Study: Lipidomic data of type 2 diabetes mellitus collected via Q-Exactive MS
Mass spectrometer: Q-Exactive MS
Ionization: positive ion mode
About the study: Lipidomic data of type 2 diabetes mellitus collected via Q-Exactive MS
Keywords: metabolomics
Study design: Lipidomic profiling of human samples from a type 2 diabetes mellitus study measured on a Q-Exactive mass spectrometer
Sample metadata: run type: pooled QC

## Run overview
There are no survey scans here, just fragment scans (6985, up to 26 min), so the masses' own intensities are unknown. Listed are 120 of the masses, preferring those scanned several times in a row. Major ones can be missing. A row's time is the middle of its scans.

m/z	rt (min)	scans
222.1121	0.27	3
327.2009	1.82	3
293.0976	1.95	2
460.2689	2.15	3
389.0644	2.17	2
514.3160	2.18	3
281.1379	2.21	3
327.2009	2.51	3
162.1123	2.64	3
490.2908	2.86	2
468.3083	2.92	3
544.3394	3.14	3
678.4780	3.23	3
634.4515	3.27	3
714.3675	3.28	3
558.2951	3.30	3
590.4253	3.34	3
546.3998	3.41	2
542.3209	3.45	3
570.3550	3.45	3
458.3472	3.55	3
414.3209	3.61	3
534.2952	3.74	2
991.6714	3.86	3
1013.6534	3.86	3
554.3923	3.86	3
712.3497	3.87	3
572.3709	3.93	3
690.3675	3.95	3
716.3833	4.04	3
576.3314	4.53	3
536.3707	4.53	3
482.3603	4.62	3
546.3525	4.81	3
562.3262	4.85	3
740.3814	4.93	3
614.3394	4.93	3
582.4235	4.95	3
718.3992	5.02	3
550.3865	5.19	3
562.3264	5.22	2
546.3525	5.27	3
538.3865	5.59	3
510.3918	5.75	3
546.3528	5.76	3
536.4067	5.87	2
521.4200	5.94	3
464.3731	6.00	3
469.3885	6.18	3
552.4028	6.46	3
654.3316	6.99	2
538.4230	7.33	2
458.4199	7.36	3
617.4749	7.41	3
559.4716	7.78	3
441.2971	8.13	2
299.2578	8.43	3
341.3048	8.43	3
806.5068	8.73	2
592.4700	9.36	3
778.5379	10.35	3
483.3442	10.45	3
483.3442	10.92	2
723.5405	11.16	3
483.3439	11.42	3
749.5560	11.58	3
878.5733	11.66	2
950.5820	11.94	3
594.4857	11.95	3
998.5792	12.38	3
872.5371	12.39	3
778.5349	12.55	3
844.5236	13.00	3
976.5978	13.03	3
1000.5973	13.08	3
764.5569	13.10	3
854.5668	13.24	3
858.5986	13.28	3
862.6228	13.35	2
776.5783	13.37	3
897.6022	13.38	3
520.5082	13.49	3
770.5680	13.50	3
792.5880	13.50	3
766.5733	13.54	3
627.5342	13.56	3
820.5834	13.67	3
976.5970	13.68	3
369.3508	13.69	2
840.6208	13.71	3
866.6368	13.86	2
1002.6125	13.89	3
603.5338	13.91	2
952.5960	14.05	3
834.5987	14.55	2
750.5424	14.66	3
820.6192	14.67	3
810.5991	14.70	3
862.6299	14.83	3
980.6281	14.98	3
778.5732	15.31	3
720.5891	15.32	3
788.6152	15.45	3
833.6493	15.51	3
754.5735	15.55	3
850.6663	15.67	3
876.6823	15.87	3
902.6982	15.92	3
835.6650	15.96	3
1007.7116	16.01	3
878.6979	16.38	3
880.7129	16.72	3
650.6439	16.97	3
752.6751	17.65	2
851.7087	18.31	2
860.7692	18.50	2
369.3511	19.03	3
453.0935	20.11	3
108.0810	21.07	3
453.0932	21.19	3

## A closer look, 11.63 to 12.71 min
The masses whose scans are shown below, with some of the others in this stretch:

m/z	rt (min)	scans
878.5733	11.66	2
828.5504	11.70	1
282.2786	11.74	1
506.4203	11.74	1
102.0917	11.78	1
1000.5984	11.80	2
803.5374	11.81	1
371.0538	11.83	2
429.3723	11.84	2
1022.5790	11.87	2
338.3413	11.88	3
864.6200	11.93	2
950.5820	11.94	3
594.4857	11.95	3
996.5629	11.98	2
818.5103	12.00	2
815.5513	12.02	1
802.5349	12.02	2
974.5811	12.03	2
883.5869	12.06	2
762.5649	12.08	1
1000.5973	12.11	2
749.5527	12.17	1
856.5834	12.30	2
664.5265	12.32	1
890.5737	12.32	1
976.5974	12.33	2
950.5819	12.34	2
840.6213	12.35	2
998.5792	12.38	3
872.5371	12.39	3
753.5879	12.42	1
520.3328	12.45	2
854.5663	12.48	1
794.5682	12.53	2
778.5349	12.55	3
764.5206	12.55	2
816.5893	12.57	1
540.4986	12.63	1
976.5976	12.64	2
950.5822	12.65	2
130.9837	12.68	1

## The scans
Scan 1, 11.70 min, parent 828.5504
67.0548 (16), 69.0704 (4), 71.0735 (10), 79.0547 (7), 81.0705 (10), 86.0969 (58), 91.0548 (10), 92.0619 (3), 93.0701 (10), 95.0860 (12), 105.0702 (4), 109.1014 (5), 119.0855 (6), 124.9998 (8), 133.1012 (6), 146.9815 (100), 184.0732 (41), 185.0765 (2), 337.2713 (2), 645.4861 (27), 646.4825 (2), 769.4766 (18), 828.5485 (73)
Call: C46H80NNaO8P+; most likely C46H80NO8P as [M+Na]+. No structure assigned. Confidence 0.84. Likely class: Glycerophospholipids.
Annotated peaks: 828.5485 = C46H80NNaO8P+ precursor | 146.9815 = C2H5NaO4P+ | 133.1012 = C10H13+ | 119.0855 = C9H11+ | 109.1014 = C8H13+ | 95.0860 = C7H11+ | 93.0701 = C7H9+ | 91.0548 = C7H7+ | 86.0969 = C5H12N+ | 81.0705 = C6H9+ | 79.0547 = C6H7+ | 67.0548 = C5H7+

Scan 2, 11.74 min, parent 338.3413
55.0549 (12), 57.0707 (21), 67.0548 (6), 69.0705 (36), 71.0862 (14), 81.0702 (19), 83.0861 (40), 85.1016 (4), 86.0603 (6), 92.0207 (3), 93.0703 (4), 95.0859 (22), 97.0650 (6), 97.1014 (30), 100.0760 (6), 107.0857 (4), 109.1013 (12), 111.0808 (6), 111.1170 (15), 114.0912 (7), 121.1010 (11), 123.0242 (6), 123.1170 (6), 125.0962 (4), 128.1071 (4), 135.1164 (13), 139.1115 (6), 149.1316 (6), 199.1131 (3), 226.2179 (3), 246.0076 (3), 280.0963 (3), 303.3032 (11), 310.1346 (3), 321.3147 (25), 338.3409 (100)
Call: C22H44NO+; most likely C22H43NO as [M+H]+. No structure assigned. Confidence 0.92. Likely class: Fatty Acyls.
Annotated peaks: 338.3409 = C22H44NO+ precursor | 226.2179 = C14H28NO+ | 139.1115 = C9H15O+ | 135.1164 = C10H15+ | 128.1071 = C7H14NO+ | 125.0962 = C8H13O+ | 123.1170 = C9H15+ | 121.1010 = C9H13+ | 114.0912 = C6H12NO+ | 111.1170 = C8H15+ | 111.0808 = C7H11O+ | 109.1013 = C8H13+ | 107.0857 = C8H11+ | 100.0760 = C5H10NO+ | 97.1014 = C7H13+ | 97.0650 = C6H9O+ | 95.0859 = C7H11+ | 93.0703 = C7H9+ | 86.0603 = C4H8NO+ | 85.1016 = C6H13+ | 83.0861 = C6H11+ | 81.0702 = C6H9+ | 71.0862 = C5H11+ | 69.0705 = C5H9+ | 67.0548 = C5H7+ | 57.0707 = C4H9+ | 55.0549 = C4H7+

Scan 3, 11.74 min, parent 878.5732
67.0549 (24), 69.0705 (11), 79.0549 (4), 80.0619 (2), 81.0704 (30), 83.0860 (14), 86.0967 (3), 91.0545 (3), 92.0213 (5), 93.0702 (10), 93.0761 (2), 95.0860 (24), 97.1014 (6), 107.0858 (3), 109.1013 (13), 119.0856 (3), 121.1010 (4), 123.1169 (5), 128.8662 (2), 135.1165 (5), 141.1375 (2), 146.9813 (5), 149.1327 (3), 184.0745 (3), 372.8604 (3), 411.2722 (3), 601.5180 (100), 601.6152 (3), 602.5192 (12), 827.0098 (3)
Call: Best ion formula, uncertain: C45H85NO13P+. Confidence 0.77.
Annotated peaks: 135.1165 = C10H15+ | 123.1169 = C9H15+ | 121.1010 = C9H13+ | 109.1013 = C8H13+ | 97.1014 = C7H13+ | 95.0860 = C7H11+ | 93.0702 = C7H9+ | 83.0860 = C6H11+ | 81.0704 = C6H9+ | 69.0705 = C5H9+ | 67.0549 = C5H7+

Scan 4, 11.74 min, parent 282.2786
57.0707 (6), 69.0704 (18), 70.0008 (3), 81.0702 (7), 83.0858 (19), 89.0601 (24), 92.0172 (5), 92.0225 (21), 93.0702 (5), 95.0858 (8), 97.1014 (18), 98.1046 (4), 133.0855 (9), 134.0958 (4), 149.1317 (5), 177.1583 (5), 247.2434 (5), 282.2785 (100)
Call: Ion formula C18H36NO+; adduct and structure open. Confidence 0.99.
Annotated peaks: 282.2785 = C18H36NO+ precursor | 247.2434 = C18H31+ loss of H2O + NH3 | 97.1014 = C7H13+ | 95.0858 = C7H11+ | 93.0702 = C7H9+ | 83.0858 = C6H11+ | 81.0702 = C6H9+ | 69.0704 = C5H9+ | 57.0707 = C4H9+

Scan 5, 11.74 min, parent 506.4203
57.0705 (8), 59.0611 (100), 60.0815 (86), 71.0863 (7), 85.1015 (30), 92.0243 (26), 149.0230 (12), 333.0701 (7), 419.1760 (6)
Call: Best ion formula, uncertain: C31H56NO4+. The call may need more than this one scan. Confidence 0.58.
Annotated peaks: 149.0230 = C8H5O3+ | 85.1015 = C6H13+ | 71.0863 = C5H11+ | 57.0705 = C4H9+

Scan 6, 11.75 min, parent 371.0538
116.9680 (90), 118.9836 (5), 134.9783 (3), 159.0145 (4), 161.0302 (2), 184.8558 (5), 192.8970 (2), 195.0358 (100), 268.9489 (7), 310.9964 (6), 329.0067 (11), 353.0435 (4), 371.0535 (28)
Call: Reads as metal adduct ion. Confidence 0.78.

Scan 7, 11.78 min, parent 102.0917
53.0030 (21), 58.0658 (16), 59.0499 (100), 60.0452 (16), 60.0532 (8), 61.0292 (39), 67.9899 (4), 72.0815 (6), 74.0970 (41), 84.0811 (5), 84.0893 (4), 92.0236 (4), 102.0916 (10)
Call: Best ion formula, uncertain: C5H12NO+. Possibly formed in the source. Confidence 0.90.
Annotated peaks: 102.0916 = C5H12NO+ precursor | 84.0811 = C5H10N+ loss of H2O | 74.0970 = C4H12N+ loss of CO | 72.0815 = C4H10N+ loss of CH2O | 60.0452 = C2H6NO+ loss of C3H6 | 59.0499 = C3H7O+ loss of C2H5N | 58.0658 = C3H8N+ loss of C2H4O

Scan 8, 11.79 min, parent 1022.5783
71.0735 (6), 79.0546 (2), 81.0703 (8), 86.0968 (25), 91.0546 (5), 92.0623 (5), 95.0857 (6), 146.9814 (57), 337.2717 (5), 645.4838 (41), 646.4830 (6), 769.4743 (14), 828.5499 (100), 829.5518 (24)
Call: Small ions: 95.0857 C7H11+, 91.0546 C7H7+, 86.0968 C5H12N+, 81.0703 C6H9+. Possible markers: 86.0968 (leucine or isoleucine immonium).

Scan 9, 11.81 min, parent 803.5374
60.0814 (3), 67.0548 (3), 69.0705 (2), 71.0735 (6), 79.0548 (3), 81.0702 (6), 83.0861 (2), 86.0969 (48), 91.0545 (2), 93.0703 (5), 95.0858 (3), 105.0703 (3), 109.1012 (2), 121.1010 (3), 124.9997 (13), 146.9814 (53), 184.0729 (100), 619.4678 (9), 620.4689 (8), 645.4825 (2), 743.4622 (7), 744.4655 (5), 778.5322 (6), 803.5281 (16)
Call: Small ions: 93.0703 C7H9+, 86.0969 C5H12N+, 81.0702 C6H9+.

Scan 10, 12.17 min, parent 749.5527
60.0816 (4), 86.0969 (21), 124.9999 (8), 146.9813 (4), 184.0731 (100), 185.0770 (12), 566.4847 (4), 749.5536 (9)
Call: Best ion formula, uncertain: C41H79N2NaO6P+. Another ion of the same compound would help confirm this. Confidence 0.75.
Annotated peaks: 749.5536 = C41H79N2NaO6P+ precursor | 86.0969 = C5H12N+ | 60.0816 = C3H10N+

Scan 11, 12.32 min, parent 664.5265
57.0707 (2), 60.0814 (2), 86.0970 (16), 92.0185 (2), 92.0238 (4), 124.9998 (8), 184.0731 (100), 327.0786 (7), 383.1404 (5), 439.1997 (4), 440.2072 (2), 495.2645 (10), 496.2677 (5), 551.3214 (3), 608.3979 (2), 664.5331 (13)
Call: [M+H]+ of PC O-28:0, C36H74NO7P (rule-based lipid annotation).
Annotated peaks: 664.5331 = C36H75NO7P+ precursor | 184.0731 = C5H15NO4P+ | 124.9998 = C2H6O4P+ | 86.0970 = C5H12N+

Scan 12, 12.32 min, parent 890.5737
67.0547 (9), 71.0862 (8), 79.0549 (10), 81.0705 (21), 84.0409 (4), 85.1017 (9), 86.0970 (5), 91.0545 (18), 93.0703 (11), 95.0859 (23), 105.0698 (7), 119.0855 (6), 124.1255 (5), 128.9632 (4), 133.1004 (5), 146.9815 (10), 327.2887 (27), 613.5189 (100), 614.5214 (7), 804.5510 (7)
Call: [M+NH4]+ of PI 37:4, C46H81O13P. Confidence 0.90.
Annotated peaks: 613.5189 = C40H69O4+ | 119.0855 = C9H11+ | 105.0698 = C8H9+ | 95.0859 = C7H11+ | 93.0703 = C7H9+ | 91.0545 = C7H7+ | 85.1017 = C6H13+ | 81.0705 = C6H9+ | 79.0549 = C6H7+ | 71.0862 = C5H11+ | 67.0547 = C5H7+

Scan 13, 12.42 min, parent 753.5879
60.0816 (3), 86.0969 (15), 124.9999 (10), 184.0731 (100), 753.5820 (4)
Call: Best ion formula, uncertain: C41H83N2NaO6P+. Confidence 0.88. Likely class: Sphingolipids. This scan alone may not settle the call.
Annotated peaks: 753.5820 = C41H83N2NaO6P+ precursor | 86.0969 = C5H12N+

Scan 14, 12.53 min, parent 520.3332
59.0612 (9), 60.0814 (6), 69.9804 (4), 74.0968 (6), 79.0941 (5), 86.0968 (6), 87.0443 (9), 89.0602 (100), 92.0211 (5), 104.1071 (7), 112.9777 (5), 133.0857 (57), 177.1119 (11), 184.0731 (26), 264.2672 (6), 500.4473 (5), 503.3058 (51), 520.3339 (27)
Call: Likely undecaethylene glycol, OCCOCCOCCOCCOCCOCCOCCOCCOCCOCCOCCO (C22H46O12, [M+NH4]+). Confidence 0.83. Likely class: Organooxygen compounds.
Ranked candidates for C22H46O12 [M+NH4]+: 0.83 undecaethylene glycol, OCCOCCOCCOCCOCCOCCOCCOCCOCCOCCOCCO | 0.17 other
Annotated peaks: 520.3339 = C22H50NO12+ precursor | 503.3058 = C22H47O12+ loss of NH3 | 177.1119 = C8H17O4+ (piece *CCOCCOCCOCCO) | 133.0857 = C6H13O3+ (piece *CCOCCOCCO) | 89.0602 = C4H9O2+ (piece *CCOCCO) | 87.0443 = C4H7O2+

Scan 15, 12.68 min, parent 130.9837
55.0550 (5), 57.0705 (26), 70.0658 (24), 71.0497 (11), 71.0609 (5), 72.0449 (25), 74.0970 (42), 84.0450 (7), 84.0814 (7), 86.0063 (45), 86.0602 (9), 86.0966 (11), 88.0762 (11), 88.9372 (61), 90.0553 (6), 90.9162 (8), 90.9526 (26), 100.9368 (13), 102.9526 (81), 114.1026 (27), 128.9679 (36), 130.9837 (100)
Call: Losses from the precursor: C2H4 to 102.9526, C3H6 to 88.9372.

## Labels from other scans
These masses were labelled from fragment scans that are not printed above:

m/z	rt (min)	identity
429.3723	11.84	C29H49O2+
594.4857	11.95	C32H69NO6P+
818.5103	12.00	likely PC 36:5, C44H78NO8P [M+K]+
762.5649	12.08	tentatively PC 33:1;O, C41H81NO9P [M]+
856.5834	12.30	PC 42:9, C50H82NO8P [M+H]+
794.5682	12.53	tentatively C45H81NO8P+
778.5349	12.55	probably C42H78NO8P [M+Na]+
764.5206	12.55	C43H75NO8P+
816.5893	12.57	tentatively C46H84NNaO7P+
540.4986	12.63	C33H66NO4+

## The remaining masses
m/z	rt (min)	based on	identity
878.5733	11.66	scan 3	tentatively C45H85NO13P+
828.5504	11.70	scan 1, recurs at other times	probably C46H80NO8P [M+Na]+ (perhaps background, or a peak's tail)
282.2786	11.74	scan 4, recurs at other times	C18H36NO+ (perhaps background, or a peak's tail)
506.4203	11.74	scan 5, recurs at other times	tentatively C31H56NO4+ (perhaps background, or a peak's tail)
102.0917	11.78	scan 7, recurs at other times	tentatively C5H12NO+ (perhaps background, or a peak's tail)
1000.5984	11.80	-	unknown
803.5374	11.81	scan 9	unknown
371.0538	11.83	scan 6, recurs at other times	probably a metal adduct ion (perhaps background, or a peak's tail)
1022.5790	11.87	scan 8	unknown
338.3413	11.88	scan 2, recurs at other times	probably C22H43NO [M+H]+ (perhaps background, or a peak's tail)
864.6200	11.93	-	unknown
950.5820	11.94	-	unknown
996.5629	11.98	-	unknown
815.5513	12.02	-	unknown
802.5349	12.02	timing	probably [M+Na]+ of the molecule that gives 818.5103 (likely PC 36:5)
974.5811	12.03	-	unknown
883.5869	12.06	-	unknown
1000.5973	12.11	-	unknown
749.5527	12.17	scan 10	tentatively C41H79N2NaO6P+
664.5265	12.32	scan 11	PC O-28:0, C36H74NO7P [M+H]+
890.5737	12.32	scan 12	PI 37:4, C46H81O13P [M+NH4]+
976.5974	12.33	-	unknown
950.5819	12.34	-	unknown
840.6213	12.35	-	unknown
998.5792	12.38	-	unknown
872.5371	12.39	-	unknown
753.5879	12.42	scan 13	tentatively C41H83N2NaO6P+
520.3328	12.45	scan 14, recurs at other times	likely undecaethylene glycol, C22H46O12 [M+NH4]+, usually a lab contaminant (perhaps background, or a peak's tail)
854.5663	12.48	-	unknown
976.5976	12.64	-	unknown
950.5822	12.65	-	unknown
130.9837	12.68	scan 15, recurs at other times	unknown (perhaps background, or a peak's tail)

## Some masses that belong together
- At 12.00 min, 2 masses probably come from one molecule, likely PC 36:5 (C44H78NO8P): 818.5103 [M+K]+ and 802.5349 [M+Na]+.